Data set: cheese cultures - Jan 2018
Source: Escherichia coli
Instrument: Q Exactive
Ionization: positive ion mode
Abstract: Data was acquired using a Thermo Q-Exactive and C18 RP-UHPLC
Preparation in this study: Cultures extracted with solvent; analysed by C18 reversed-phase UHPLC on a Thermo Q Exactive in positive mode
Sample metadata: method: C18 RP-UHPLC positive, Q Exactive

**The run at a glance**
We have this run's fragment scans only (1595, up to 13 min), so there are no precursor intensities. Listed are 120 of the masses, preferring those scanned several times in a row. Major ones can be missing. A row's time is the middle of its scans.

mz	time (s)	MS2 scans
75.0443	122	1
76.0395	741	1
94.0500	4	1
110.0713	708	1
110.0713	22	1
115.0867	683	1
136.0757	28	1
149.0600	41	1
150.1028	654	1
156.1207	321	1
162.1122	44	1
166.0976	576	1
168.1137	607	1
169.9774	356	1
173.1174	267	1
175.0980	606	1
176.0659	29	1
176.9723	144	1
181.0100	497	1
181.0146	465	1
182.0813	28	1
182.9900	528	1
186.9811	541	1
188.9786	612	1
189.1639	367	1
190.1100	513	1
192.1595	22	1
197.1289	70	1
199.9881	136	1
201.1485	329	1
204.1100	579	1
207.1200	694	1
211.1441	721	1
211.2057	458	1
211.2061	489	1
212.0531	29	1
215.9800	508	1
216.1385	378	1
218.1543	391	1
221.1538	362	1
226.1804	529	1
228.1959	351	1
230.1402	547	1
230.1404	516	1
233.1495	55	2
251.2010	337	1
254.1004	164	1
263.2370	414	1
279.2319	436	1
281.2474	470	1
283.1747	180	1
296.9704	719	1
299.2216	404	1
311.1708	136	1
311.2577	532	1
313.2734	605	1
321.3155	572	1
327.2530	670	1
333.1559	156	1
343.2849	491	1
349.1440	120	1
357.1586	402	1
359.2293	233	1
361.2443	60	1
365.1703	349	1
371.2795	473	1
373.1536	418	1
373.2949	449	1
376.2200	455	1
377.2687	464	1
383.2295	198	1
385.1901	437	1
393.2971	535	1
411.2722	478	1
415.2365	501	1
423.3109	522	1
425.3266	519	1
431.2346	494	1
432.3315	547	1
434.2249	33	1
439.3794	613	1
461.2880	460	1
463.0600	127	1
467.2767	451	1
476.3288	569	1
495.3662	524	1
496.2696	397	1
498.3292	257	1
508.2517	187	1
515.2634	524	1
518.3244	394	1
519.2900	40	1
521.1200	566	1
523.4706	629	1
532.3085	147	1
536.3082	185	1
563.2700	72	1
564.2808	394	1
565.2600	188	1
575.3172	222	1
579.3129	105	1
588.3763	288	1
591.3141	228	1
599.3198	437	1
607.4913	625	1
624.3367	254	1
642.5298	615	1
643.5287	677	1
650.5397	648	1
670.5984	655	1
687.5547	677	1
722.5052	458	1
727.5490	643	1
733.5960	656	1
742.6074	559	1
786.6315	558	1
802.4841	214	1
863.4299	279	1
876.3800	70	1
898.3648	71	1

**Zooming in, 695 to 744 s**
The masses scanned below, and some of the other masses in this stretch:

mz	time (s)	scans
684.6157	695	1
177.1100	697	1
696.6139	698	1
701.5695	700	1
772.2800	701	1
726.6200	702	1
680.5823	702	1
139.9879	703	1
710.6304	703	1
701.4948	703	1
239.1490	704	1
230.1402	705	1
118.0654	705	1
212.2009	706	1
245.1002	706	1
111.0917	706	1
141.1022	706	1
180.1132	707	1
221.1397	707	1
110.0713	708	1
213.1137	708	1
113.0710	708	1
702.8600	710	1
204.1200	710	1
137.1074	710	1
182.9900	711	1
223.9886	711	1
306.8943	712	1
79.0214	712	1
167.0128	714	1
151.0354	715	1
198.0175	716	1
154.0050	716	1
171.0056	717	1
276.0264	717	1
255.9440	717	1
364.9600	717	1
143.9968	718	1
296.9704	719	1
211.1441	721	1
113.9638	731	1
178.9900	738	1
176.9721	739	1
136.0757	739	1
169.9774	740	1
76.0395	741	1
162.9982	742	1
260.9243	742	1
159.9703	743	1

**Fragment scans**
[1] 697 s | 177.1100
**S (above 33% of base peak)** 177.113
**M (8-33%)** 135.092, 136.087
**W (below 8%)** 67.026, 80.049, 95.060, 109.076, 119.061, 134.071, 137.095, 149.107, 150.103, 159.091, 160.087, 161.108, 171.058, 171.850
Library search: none. No formula scored well. Small ions: 109.076 C6H9N2+, 95.060 C5H7N2+, 80.049 C5H6N+.

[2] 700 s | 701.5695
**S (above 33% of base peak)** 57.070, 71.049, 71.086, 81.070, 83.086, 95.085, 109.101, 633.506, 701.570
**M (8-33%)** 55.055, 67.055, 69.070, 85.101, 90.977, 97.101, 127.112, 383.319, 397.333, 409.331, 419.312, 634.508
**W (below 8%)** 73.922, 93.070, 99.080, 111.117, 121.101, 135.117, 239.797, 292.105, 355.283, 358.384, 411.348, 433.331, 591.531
Tentative composition C42H78NaO6+.
Assigned peaks: 55.055 = C4H7+ | 57.070 = C4H9+ | 67.055 = C5H7+ | 69.070 = C5H9+ | 71.049 = C4H7O+ | 71.086 = C5H11+ | 81.070 = C6H9+ | 83.086 = C6H11+ | 85.101 = C6H13+ | 93.070 = C7H9+ | 95.085 = C7H11+ | 97.101 = C7H13+ | 99.080 = C6H11O+ | 109.101 = C8H13+ | 111.117 = C8H15+ | 121.101 = C9H13+ | 127.112 = C8H15O+ | 135.117 = C10H15+ | 397.333 = C24H45O4+ | 409.331 = C25H45O4+ | 411.348 = C25H47O4+ | 419.312 = C24H44NaO4+ | 591.531 = C36H72NaO4+ (C6H6O2 lost) | 633.506 = C37H70NaO6+ (C5H8 lost) | 701.570 = C42H78NaO6+ (precursor)

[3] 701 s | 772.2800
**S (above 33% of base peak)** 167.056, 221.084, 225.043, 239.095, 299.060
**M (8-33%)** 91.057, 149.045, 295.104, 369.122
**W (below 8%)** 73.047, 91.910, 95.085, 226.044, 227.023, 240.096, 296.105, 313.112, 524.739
Likely siloxane background ion. (p = 0.95)

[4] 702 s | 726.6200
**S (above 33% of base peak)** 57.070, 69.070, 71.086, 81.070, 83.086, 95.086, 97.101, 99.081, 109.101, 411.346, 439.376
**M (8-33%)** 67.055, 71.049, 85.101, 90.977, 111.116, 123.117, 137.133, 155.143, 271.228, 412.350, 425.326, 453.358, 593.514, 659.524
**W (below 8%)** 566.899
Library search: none. No formula scored well. Small ions: 137.133 C10H17+, 123.117 C9H15+, 111.116 C8H15+, 109.101 C8H13+, 99.081 C6H11O+, 97.101 C7H13+, 95.086 C7H11+, 85.101 C6H13+, 83.086 C6H11+, 81.070 C6H9+, 71.086 C5H11+, 71.049 C4H7O+, 69.070 C5H9+, 67.055 C5H7+, 57.070 C4H9+.

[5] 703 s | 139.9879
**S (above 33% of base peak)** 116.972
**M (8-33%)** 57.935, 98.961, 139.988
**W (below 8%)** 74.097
Reads as nickel adduct ion (NiC4H6N2+). (p = 0.60)

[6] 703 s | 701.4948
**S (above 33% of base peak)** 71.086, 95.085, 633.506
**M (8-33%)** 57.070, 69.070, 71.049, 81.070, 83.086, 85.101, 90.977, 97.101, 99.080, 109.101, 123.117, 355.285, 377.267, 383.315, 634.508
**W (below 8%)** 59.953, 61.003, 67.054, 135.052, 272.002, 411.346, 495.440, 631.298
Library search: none. No formula scored well. Small ions: 123.117 C9H15+, 109.101 C8H13+, 99.080 C6H11O+, 97.101 C7H13+, 95.085 C7H11+, 85.101 C6H13+, 83.086 C6H11+, 81.070 C6H9+, 71.086 C5H11+, 71.049 C4H7O+, 69.070 C5H9+, 67.054 C5H7+, 57.070 C4H9+.

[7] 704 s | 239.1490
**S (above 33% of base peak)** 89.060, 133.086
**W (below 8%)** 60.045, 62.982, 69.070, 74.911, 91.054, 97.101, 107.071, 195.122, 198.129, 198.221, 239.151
[M+H]+ of C10H22O6; probably pentaethylene glycol, OCCOCCOCCOCCOCCO or a near isomer. (p = 0.80). Likely class: Organooxygen compounds.
Assigned peaks: 89.060 = C4H9O2+ (C6H14O4 lost) | 91.054 = C7H7+ | 97.101 = C7H13+ | 133.086 = C6H13O3+ (C4H10O3 lost) | 239.151 = C10H23O6+ (precursor)
Candidates for C10H22O6 [M+H]+, with the chance of each: pentaethylene glycol, OCCOCCOCCOCCOCCO (0.44) | not listed (0.56)

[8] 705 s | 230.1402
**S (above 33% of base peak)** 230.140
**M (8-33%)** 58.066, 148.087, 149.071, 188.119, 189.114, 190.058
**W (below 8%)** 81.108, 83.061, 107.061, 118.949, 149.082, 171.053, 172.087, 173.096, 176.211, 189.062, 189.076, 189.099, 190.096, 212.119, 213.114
Tentative composition C12H16N5+. (p = 0.74).
Assigned peaks: 58.066 = C3H8N+ (C9H8N4 lost) | 83.061 = C4H7N2+ (C8H9N3 lost) | 107.061 = C6H7N2+ (C6H9N3 lost) | 148.087 = C8H10N3+ (C4H6N2 lost) | 149.082 = C7H9N4+ (C5H7N lost) | 172.087 = C10H10N3+ (C2H6N2 lost) | 173.096 = C10H11N3+• | 188.119 = C11H14N3+ (CH2N2 lost) | 189.114 = C10H13N4+ (C2H3N lost) | 213.114 = C12H13N4+ (NH3 lost) | 230.140 = C12H16N5+ (precursor)

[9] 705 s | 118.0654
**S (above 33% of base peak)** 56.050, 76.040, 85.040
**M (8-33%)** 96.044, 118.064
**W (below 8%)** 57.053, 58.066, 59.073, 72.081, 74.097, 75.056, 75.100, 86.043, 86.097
Tentative composition C8H8N+.

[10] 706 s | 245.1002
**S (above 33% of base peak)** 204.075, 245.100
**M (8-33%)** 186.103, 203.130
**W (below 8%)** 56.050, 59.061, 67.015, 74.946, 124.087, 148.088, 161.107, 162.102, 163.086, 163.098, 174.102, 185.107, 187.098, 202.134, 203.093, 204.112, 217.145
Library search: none. No formula scored well. Small ions: 174.102 C10H12N3+, 163.098 C8H11N4+, 162.102 C9H12N3+, 59.061 C2H7N2+, 56.050 C3H6N+.

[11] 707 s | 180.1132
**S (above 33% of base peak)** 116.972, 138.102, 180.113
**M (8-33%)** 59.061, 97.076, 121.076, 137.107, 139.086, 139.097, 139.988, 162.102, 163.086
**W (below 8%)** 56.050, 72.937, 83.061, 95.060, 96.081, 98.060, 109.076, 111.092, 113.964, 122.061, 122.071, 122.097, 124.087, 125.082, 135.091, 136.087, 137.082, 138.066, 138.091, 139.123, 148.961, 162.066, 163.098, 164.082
Tentative composition C9H14N3O+. (p = 0.64).
Assigned peaks: 56.050 = C3H6N+ (C6H8N2O lost) | 59.061 = C2H7N2+ (C7H7NO lost) | 83.061 = C4H7N2+ (C5H7NO lost) | 95.060 = C5H7N2+ (C4H7NO lost) | 96.081 = C6H10N+ (C3H4N2O lost) | 97.076 = C5H9N2+ (C4H5NO lost) | 98.060 = C5H8NO+ (C4H6N2 lost) | 109.076 = C6H9N2+ (C3H5NO lost) | 111.092 = C6H11N2+ (C3H3NO lost) | 121.076 = C7H9N2+ (C2H5NO lost) | 122.061 = C7H8NO+ (C2H6N2 lost) | 122.071 = C6H8N3+ (C3H6O lost) | 122.097 = C8H12N+ (CH2N2O lost) | 124.087 = C6H10N3+ (C3H4O lost) | 135.091 = C8H11N2+ (CH3NO lost) | 136.087 = C7H10N3+ (C2H4O lost) | 137.107 = C8H13N2+ (HNCO lost) | 138.066 = C6H8N3O+ (C3H6 lost) | 138.091 = C8H12NO+ (CH2N2 lost) | 138.102 = C7H12N3+ (C2H2O lost) | 139.086 = C7H11N2O+ (C2H3N lost) | 162.102 = C9H12N3+ (H2O lost) | 163.086 = C9H11N2O+ (NH3 lost) | 164.082 = C8H10N3O+ (CH4 lost) | 180.113 = C9H14N3O+ (precursor)

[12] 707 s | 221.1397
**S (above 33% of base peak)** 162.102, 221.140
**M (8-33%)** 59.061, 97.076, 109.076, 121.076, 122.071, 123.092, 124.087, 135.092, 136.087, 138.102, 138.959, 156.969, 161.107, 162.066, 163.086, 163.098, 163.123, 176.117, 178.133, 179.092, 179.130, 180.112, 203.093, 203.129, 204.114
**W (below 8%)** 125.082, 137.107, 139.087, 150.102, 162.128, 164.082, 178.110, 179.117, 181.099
Tentative composition C11H17N4O+. (p = 0.59).
Assigned peaks: 59.061 = C2H7N2+ (C9H10N2O lost) | 97.076 = C5H9N2+ (C6H8N2O lost) | 109.076 = C6H9N2+ (C5H8N2O lost) | 121.076 = C7H9N2+ (C4H8N2O lost) | 122.071 = C6H8N3+ (C5H9NO lost) | 123.092 = C7H11N2+ (C4H6N2O lost) | 124.087 = C6H10N3+ (C5H7NO lost) | 125.082 = C5H9N4+ (C6H8O lost) | 135.092 = C8H11N2+ (C3H6N2O lost) | 136.087 = C7H10N3+ (C4H7NO lost) | 137.107 = C8H13N2+ (C3H4N2O lost) | 138.102 = C7H12N3+ (C4H5NO lost) | 139.087 = C7H11N2O+ (C4H6N2 lost) | 150.102 = C8H12N3+ (C3H5NO lost) | 161.107 = C10H13N2+ (CH4N2O lost) | 162.066 = C8H8N3O+ (C3H9N lost) | 162.102 = C9H12N3+ (C2H5NO lost) | 163.086 = C9H11N2O+ (C2H6N2 lost) | 163.098 = C8H11N4+ (C3H6O lost) | 163.123 = C10H15N2+ (CH2N2O lost) | 164.082 = C8H10N3O+ (C3H7N lost) | 178.110 = C10H14N2O+• | 179.092 = C8H11N4O+ (C3H6 lost) | 179.130 = C9H15N4+ (C2H2O lost) | 203.129 = C11H15N4+ (H2O lost) | 204.114 = C11H14N3O+ (NH3 lost) | 221.140 = C11H17N4O+ (precursor)

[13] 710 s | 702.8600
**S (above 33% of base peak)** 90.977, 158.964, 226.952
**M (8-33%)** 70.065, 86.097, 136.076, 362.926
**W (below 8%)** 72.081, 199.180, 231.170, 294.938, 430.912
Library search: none. No formula scored well. Small ions: 136.076 C8H10NO+, 86.097 C5H12N+, 70.065 C4H8N+. Possible markers: 86.097 (leucine or isoleucine immonium), 70.065 (proline immonium).

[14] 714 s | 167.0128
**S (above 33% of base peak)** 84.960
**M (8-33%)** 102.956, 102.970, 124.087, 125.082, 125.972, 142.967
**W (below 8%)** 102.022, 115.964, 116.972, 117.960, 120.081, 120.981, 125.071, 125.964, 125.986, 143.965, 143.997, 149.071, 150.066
Likely inorganic or metal-containing ion. (p = 0.80)

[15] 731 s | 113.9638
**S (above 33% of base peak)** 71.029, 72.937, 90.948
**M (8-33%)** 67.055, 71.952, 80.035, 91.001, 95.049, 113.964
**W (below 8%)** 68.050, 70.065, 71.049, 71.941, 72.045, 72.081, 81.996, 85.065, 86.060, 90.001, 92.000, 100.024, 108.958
Reads as iron adduct ion (FeC2H4NO+). (p = 0.97)

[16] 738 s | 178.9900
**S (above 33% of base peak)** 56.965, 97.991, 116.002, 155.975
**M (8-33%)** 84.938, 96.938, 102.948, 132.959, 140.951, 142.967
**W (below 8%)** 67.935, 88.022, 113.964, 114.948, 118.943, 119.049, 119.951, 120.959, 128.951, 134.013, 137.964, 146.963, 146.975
Likely inorganic or metal-containing ion. (p = 0.80)

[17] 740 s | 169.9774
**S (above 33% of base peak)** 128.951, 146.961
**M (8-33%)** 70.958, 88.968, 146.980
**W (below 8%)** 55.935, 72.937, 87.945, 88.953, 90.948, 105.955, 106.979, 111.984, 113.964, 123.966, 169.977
Likely inorganic or metal-containing ion. (p = 0.80)

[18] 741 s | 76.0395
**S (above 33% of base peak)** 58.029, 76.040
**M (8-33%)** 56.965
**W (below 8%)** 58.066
Tentatively Glycine, NCC(=O)O or a related isomer (C2H5NO2, [M+H]+). (p = 0.53).
Assigned peaks: 58.029 = C2H4NO+ (H2O lost) | 76.040 = C2H6NO2+ (precursor)
Candidates for C2H5NO2 [M+H]+, with the chance of each: Glycine, NCC(=O)O (0.38) | 2-hydroxyacetamide, NC(=O)CO (0.08) | Acetohydroxamic acid, CC(=O)NO (0.04) | not listed (0.50)

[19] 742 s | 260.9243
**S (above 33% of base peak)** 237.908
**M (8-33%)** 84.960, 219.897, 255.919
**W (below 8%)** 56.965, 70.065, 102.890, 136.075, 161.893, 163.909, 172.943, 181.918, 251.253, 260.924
Likely inorganic or metal-containing ion. (p = 0.80)

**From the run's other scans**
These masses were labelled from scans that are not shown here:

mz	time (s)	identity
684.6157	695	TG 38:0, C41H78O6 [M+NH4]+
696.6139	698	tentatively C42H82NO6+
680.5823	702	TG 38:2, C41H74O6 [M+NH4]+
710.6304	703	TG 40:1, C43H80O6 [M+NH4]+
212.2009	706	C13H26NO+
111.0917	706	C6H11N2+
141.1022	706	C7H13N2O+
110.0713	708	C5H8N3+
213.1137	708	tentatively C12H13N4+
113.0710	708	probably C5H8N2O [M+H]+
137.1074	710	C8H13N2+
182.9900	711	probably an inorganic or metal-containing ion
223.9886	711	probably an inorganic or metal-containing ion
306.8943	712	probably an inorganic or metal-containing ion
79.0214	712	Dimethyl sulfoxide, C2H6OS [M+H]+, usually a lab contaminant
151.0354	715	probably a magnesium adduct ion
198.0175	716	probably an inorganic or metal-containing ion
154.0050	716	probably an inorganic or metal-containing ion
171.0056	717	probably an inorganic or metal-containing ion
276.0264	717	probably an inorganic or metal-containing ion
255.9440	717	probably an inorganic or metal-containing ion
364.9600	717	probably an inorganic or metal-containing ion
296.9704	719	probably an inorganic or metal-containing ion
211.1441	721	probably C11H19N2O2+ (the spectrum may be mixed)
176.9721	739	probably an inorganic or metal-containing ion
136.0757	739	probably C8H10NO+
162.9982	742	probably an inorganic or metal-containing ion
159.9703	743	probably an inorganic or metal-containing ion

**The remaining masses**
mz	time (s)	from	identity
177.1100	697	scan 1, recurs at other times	not assigned (perhaps background, or a peak's tail)
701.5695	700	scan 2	tentatively C42H78NaO6+
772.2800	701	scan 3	probably a siloxane background ion
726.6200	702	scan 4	not assigned
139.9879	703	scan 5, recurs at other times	probably a nickel adduct ion (perhaps background, or a peak's tail)
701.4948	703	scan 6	not assigned
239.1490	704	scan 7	likely pentaethylene glycol or an isomer, C10H22O6 [M+H]+, usually a lab contaminant
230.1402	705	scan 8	tentatively C12H16N5+
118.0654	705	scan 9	tentatively C8H8N+
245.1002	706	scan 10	not assigned
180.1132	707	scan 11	tentatively C9H14N3O+
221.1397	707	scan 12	tentatively C11H17N4O+
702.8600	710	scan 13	not assigned
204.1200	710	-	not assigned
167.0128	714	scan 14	probably an inorganic or metal-containing ion
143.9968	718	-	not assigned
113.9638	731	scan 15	probably an iron adduct ion
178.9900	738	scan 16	probably an inorganic or metal-containing ion
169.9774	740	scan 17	probably an inorganic or metal-containing ion
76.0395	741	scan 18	tentatively Glycine or an isomer, C2H5NO2 [M+H]+
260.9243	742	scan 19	probably an inorganic or metal-containing ion